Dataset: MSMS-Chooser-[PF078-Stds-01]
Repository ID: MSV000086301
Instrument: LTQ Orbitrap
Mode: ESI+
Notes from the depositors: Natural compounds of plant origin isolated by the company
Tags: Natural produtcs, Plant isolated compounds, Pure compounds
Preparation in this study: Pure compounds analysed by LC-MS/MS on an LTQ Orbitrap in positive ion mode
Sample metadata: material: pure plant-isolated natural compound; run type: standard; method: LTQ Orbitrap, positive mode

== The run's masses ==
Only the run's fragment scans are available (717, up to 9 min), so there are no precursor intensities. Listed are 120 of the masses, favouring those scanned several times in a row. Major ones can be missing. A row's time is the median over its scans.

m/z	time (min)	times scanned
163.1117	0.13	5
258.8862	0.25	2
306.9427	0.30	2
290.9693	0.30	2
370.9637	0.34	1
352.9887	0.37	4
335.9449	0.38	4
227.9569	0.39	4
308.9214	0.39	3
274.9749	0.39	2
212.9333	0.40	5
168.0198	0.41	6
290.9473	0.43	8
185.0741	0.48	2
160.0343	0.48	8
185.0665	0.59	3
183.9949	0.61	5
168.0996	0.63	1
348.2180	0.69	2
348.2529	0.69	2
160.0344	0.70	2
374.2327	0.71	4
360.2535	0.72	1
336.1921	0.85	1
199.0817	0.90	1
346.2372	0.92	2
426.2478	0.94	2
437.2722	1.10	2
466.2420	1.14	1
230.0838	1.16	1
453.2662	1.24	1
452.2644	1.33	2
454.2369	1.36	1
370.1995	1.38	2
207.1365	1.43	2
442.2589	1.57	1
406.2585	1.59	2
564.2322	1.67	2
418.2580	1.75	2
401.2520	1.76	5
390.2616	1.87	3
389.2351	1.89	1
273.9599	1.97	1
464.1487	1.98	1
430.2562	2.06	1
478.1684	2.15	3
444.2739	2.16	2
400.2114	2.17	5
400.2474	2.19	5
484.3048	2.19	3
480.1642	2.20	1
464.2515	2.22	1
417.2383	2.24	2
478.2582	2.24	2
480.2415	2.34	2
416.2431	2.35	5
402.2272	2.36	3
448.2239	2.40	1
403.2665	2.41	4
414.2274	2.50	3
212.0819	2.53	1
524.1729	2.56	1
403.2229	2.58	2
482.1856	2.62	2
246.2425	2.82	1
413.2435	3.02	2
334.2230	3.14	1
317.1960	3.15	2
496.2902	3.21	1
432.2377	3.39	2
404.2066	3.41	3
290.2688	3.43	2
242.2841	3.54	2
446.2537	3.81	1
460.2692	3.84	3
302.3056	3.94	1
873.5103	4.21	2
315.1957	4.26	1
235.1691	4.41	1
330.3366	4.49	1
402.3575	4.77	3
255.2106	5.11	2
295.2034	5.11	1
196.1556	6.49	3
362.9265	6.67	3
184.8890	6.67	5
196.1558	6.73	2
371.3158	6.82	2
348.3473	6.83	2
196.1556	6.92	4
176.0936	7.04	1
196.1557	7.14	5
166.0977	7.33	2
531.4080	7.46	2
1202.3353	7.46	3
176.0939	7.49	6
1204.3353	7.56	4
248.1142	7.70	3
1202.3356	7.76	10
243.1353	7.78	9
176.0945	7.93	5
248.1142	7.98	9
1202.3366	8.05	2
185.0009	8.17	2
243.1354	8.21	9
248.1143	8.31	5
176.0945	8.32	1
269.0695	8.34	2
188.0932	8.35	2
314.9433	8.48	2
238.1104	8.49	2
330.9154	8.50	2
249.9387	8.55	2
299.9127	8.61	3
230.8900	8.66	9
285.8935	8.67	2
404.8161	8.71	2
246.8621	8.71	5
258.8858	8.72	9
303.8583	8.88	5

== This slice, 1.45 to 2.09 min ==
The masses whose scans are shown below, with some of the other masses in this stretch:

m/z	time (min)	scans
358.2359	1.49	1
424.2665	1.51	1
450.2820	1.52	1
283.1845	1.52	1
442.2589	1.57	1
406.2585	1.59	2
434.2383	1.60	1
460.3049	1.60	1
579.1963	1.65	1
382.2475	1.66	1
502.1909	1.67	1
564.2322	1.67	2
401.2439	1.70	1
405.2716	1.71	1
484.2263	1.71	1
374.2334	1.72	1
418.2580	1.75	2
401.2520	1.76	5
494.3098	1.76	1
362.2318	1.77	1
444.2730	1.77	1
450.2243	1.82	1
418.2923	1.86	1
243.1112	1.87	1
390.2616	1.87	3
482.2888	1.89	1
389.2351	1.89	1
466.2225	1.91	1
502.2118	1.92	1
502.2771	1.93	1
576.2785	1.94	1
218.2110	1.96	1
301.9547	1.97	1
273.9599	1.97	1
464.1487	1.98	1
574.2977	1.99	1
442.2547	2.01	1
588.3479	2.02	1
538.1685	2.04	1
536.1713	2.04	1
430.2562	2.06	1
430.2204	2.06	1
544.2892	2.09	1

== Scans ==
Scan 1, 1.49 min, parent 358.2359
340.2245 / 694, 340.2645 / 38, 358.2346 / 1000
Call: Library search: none. Candidate ion formulas, none certain: C17H32N3O5+, score 0.23. Precursor loses H2O to 340.2245.

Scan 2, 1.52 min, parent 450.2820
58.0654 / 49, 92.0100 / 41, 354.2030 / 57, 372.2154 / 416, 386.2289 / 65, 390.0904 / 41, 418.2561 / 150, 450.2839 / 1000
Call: Tentative composition C23H41NNaO6+.
Peaks: 450.2839 C23H41NNaO6+ precursor | 418.2561 C22H37NNaO5+ (CH4O lost) | 92.0100 C3H3NNaO+ | 58.0654 C3H8N+

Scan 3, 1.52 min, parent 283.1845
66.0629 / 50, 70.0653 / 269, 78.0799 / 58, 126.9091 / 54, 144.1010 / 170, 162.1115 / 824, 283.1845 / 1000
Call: Likely Bis-tris propane, OCC(CO)(CO)NCCCNC(CO)(CO)CO (C11H26N2O6, [M+H]+).
Peaks: 283.1845 C11H27N2O6+ precursor | 162.1115 C7H16NO3+ | 144.1010 C7H14NO2+ | 70.0653 C4H8N+
Possible structures for C11H26N2O6 [M+H]+ (probability): 0.72 Bis-tris propane, OCC(CO)(CO)NCCCNC(CO)(CO)CO | 0.28 not listed

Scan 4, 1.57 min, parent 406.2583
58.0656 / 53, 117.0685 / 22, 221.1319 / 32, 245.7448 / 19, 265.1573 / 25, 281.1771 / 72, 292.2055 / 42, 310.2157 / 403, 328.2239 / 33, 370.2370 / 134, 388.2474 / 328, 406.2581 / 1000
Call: Ion C23H36NO5+, likely [M+H]+ of C23H35NO5; structure open.
Peaks: 406.2581 C23H36NO5+ precursor | 388.2474 C23H34NO4+ (H2O lost) | 370.2370 C23H32NO3+ (2 H2O lost) | 310.2157 C21H28NO+ | 292.2055 C21H26N+ | 221.1319 C17H17+ | 58.0656 C3H8N+

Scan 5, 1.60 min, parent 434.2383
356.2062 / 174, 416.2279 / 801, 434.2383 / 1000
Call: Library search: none. Candidate ion formulas, none certain: C20H36NO9+, score 0.86. Top candidate: [M+H]+ of C20H35NO9. If C20H36NO9+: fragment formulas: 416.2279 C20H34NO8+, 356.2062 C18H30NO6+. Precursor loses H2O to 416.2279.

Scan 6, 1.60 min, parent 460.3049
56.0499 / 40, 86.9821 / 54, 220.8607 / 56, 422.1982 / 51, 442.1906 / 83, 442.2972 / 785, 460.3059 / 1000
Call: Tentative composition C27H42NO5+.
Peaks: 460.3059 C27H42NO5+ precursor | 442.2972 C27H40NO4+ (H2O lost) | 56.0499 C3H6N+
Possible structures for C27H41NO5 [M+H]+ (probability): 0.08 CC1CNC2C(C1)OC1(CCC3(O)C4CC(=O)C5CC(O)CCC5(C)C4CC34OC14C)C2C | 0.03 CC1C2C(CC3C4CC=C5CC(O)CCC5(C)C4CC(O)C32C)OC12CCC(C(=O)O)CN2 | 0.89 not listed

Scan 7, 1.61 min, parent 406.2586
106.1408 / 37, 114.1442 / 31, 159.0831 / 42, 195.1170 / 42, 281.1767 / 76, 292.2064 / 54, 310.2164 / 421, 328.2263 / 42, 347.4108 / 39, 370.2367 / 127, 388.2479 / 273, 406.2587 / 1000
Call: Ion C23H36NO5+, likely [M+H]+ of C23H35NO5; structure open.
Peaks: 406.2587 C23H36NO5+ precursor | 388.2479 C23H34NO4+ (H2O lost) | 370.2367 C23H32NO3+ (2 H2O lost) | 328.2263 C21H30NO2+ (C2H6O3 lost) | 310.2164 C21H28NO+ | 292.2064 C21H26N+ | 195.1170 C15H15+

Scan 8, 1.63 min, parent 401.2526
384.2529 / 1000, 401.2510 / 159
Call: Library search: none. Candidate ion formulas, none certain: C21H37O7+, score 0.87. Top candidate: [M+H]+ of C21H36O7.

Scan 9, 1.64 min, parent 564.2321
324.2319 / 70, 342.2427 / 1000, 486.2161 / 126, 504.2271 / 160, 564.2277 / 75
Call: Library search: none. Candidate ion formulas, none certain: C24H38NO14+, score 0.25.

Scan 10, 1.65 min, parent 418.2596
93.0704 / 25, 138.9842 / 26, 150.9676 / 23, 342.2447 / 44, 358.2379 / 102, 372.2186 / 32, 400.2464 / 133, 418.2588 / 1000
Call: Tentative composition C24H36NO5+.
Peaks: 418.2588 C24H36NO5+ precursor | 400.2464 C24H34NO4+ (H2O lost) | 372.2186 C22H30NO4+ (C2H6O lost) | 358.2379 C22H32NO3+ (C2H4O2 lost) | 342.2447 C22H32NO2+ (C2H4O3 lost) | 93.0704 C7H9+
Possible structures for C24H35NO5 [M+H]+ (probability): 0.10 CC12CCC(=NCCC(=O)O)C=C1CCC1C2C(O)CC2(C)C(C(=O)CO)CCC12 | 0.90 not listed

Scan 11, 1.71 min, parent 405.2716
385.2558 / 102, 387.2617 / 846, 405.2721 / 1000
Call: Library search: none. Candidate ion formulas, none certain: C21H38N2NaO4+, score 0.15. Precursor loses H2O to 387.2617.

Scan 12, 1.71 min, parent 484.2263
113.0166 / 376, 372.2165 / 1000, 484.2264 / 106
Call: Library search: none. Candidate ion formulas, none certain: C26H34N3O4S+, score 0.15.

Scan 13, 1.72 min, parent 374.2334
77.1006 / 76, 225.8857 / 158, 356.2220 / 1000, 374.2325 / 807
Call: The ion is C22H32NO4+.
Peaks: 374.2325 C22H32NO4+ precursor | 356.2220 C22H30NO3+ (H2O lost)

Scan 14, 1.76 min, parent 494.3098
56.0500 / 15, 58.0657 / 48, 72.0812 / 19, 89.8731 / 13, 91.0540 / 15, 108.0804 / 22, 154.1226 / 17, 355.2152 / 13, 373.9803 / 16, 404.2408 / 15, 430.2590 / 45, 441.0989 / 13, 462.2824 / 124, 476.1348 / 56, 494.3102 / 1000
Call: Tentative composition C27H44NO7+.
Peaks: 494.3102 C27H44NO7+ precursor | 462.2824 C26H40NO6+ (CH4O lost) | 430.2590 C25H36NO5+ | 404.2408 C23H34NO5+ (C4H10O2 lost) | 154.1226 C9H16NO+ | 108.0804 C7H10N+ | 91.0540 C7H7+ | 72.0812 C4H10N+ | 58.0657 C3H8N+ | 56.0500 C3H6N+

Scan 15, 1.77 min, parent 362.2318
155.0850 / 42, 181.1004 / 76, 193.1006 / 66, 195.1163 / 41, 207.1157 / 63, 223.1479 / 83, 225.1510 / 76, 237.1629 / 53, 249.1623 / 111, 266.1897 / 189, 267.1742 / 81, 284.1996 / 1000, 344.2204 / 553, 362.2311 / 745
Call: Ion C21H32NO4+, likely [M+H]+ of C21H31NO4; structure open.
Peaks: 362.2311 C21H32NO4+ precursor | 344.2204 C21H30NO3+ (H2O lost) | 284.1996 C19H26NO+ (C2H6O3 lost) | 267.1742 C19H23O+ | 266.1897 C19H24N+ | 249.1623 C19H21+ | 237.1629 C18H21+ | 195.1163 C15H15+ | 193.1006 C15H13+ | 181.1004 C14H13+ | 155.0850 C12H11+

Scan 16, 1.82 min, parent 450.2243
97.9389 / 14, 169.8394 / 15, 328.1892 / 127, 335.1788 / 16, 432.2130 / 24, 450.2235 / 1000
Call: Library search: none. Candidate ion formulas, none certain: C20H37NO8P+, score 0.64. Top candidate: [M+H]+ of C20H36NO8P. If C20H37NO8P+: fragments: 432.2130 C20H35NO7P+, 335.1788 C19H28O3P+, 328.1892 C13H31NO6P+. Precursor loses H2O to 432.2130.

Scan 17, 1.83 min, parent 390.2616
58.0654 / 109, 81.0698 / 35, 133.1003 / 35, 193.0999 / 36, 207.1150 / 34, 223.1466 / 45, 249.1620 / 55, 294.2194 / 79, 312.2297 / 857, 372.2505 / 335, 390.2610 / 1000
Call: Ion C23H36NO4+, likely [M+H]+ of C23H35NO4; structure open.
Peaks: 390.2610 C23H36NO4+ precursor | 193.0999 C15H13+ | 133.1003 C10H13+ | 81.0698 C6H9+ | 58.0654 C3H8N+

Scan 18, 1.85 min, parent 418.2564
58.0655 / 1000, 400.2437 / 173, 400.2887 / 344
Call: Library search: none. Formula: undetermined. Precursor loses H2O to 400.2437. By mass alone: 58.0655 C3H8N+.

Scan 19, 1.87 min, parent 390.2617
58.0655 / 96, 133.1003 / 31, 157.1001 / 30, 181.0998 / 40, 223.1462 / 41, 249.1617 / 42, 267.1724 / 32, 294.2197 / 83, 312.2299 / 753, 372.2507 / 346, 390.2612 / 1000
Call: Ion C23H36NO4+, likely [M+H]+ of C23H35NO4; structure open.
Peaks: 390.2612 C23H36NO4+ precursor | 157.1001 C12H13+ | 133.1003 C10H13+ | 58.0655 C3H8N+

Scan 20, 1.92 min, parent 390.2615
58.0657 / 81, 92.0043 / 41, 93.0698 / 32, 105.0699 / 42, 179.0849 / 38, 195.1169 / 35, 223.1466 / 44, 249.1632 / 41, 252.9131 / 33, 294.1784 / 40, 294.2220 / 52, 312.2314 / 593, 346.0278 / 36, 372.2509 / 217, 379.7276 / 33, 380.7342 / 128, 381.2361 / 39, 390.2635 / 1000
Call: Tentative composition C23H36NO4+. This scan alone may not settle the call.
Peaks: 390.2635 C23H36NO4+ precursor | 372.2509 C23H34NO3+ (H2O lost) | 312.2314 C21H30NO+ (C2H6O3 lost) | 294.2220 C21H28N+ | 195.1169 C15H15+ | 179.0849 C14H11+ | 105.0699 C8H9+ | 93.0698 C7H9+ | 58.0657 C3H8N+

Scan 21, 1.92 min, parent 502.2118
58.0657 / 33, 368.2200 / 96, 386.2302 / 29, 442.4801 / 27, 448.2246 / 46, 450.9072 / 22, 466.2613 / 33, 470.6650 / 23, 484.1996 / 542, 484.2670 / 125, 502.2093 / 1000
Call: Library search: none. Formula: undetermined. Precursor loses H2O to 484.1996. By mass alone: 58.0657 C3H8N+.

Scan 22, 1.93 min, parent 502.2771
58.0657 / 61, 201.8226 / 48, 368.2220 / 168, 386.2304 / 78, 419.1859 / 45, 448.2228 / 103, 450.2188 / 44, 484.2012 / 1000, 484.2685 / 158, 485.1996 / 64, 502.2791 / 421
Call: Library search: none. Formula: undetermined. Precursor loses H2O to 484.2685. By mass alone: 58.0657 C3H8N+.

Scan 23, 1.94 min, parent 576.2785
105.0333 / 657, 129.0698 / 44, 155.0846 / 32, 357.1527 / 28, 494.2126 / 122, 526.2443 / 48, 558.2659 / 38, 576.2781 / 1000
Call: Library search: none. Candidate ion formulas, none certain: C30H42NO10+, score 0.33; C23H47NO13P+, score 0.32; C28H43NNaO10+, score 0.32. By mass alone: 129.0698 C10H9+.

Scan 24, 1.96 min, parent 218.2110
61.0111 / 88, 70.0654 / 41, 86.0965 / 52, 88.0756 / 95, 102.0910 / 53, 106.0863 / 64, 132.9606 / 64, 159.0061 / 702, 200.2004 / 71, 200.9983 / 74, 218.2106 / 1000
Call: The ion is C12H28NO2+.

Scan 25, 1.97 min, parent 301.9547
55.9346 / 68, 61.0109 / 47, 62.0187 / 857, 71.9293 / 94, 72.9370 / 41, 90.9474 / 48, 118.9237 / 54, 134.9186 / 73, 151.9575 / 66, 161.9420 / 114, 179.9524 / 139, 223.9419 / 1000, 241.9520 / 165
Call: Likely inorganic or metal-containing ion.

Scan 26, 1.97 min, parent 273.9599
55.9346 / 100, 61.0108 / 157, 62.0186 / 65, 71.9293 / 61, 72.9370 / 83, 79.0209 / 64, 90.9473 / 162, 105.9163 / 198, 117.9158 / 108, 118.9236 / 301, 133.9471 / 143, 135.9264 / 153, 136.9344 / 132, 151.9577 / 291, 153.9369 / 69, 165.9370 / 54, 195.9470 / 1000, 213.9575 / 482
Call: Likely inorganic or metal-containing ion.

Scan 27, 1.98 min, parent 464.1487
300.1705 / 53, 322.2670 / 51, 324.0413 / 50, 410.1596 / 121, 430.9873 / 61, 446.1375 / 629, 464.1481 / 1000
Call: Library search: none. Formula: undetermined. Precursor loses H2O to 446.1375.

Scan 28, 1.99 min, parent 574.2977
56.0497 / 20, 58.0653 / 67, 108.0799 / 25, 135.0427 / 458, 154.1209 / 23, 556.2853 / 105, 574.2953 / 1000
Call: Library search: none. Candidate ion formulas, none certain: C29H45NNaO9+, score 0.82. Top candidate: [M+Na]+ of C29H45NO9. If C29H45NNaO9+: peaks explained: 556.2853 C29H43NNaO8+, 154.1209 C7H17NNaO+, 135.0427 C6H8NaO2+, 108.0799 C7H10N+, 58.0653 C3H8N+, 56.0497 C3H6N+. Precursor loses H2O to 556.2853.

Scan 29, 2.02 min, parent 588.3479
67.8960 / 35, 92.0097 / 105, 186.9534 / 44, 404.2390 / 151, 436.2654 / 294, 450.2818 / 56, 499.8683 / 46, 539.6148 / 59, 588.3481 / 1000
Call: Tentatively JSTX-3, NCCCNCCCCNCCC(=O)NCCCCCNC(=O)C(CC(N)=O)NC(=O)Cc1ccc(O)cc1O (C27H47N7O6, [M+Na]+).

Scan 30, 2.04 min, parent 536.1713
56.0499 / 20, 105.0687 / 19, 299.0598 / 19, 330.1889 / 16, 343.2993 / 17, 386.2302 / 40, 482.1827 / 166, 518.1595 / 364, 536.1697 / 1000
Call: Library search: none. Formula: undetermined. Precursor loses H2O to 518.1595. By mass alone: 56.0499 C3H6N+.

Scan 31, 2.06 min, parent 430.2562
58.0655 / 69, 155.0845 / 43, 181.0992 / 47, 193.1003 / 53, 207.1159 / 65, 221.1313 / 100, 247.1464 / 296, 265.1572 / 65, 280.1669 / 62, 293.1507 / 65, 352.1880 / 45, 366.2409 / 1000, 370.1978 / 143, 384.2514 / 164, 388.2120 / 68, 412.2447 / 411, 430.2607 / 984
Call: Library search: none. Formula: undetermined. Precursor loses H2O to 412.2447, CH2O2 to 384.2514, CH2O2 + H2O to 366.2409. By mass alone: 58.0655 C3H8N+.

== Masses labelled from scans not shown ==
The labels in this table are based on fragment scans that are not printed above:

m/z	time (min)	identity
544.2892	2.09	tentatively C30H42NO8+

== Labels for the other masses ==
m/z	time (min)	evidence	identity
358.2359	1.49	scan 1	unknown
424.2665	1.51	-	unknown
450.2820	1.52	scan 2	tentatively C23H41NNaO6+
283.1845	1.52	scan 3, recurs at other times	likely Bis-tris propane, C11H26N2O6 [M+H]+, usually a lab contaminant (perhaps background, or a peak's tail)
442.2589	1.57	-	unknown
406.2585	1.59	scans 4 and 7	probably C23H35NO5 [M+H]+
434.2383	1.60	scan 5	unknown
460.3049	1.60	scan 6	tentatively C27H42NO5+
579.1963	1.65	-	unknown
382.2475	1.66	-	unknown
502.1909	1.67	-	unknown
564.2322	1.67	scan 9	unknown
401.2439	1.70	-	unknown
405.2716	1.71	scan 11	unknown
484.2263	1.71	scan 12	unknown
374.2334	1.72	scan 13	C22H32NO4+
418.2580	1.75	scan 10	tentatively C24H36NO5+
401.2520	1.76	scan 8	unknown
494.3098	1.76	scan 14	tentatively C27H44NO7+
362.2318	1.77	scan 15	probably C21H31NO4 [M+H]+
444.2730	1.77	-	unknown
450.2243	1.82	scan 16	unknown
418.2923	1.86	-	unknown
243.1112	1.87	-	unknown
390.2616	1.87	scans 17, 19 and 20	probably C23H35NO4 [M+H]+
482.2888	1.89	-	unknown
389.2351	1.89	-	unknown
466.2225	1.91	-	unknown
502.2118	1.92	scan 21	unknown
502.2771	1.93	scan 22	unknown
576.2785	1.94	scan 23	unknown
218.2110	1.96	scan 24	probably C12H28NO2+
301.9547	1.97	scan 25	probably an inorganic or metal-containing ion
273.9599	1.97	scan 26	probably an inorganic or metal-containing ion
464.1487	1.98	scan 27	unknown
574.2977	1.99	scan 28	unknown
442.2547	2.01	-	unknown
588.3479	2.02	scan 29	tentatively JSTX-3, C27H47N7O6 [M+Na]+
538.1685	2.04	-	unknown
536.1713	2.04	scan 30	unknown
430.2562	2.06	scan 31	unknown
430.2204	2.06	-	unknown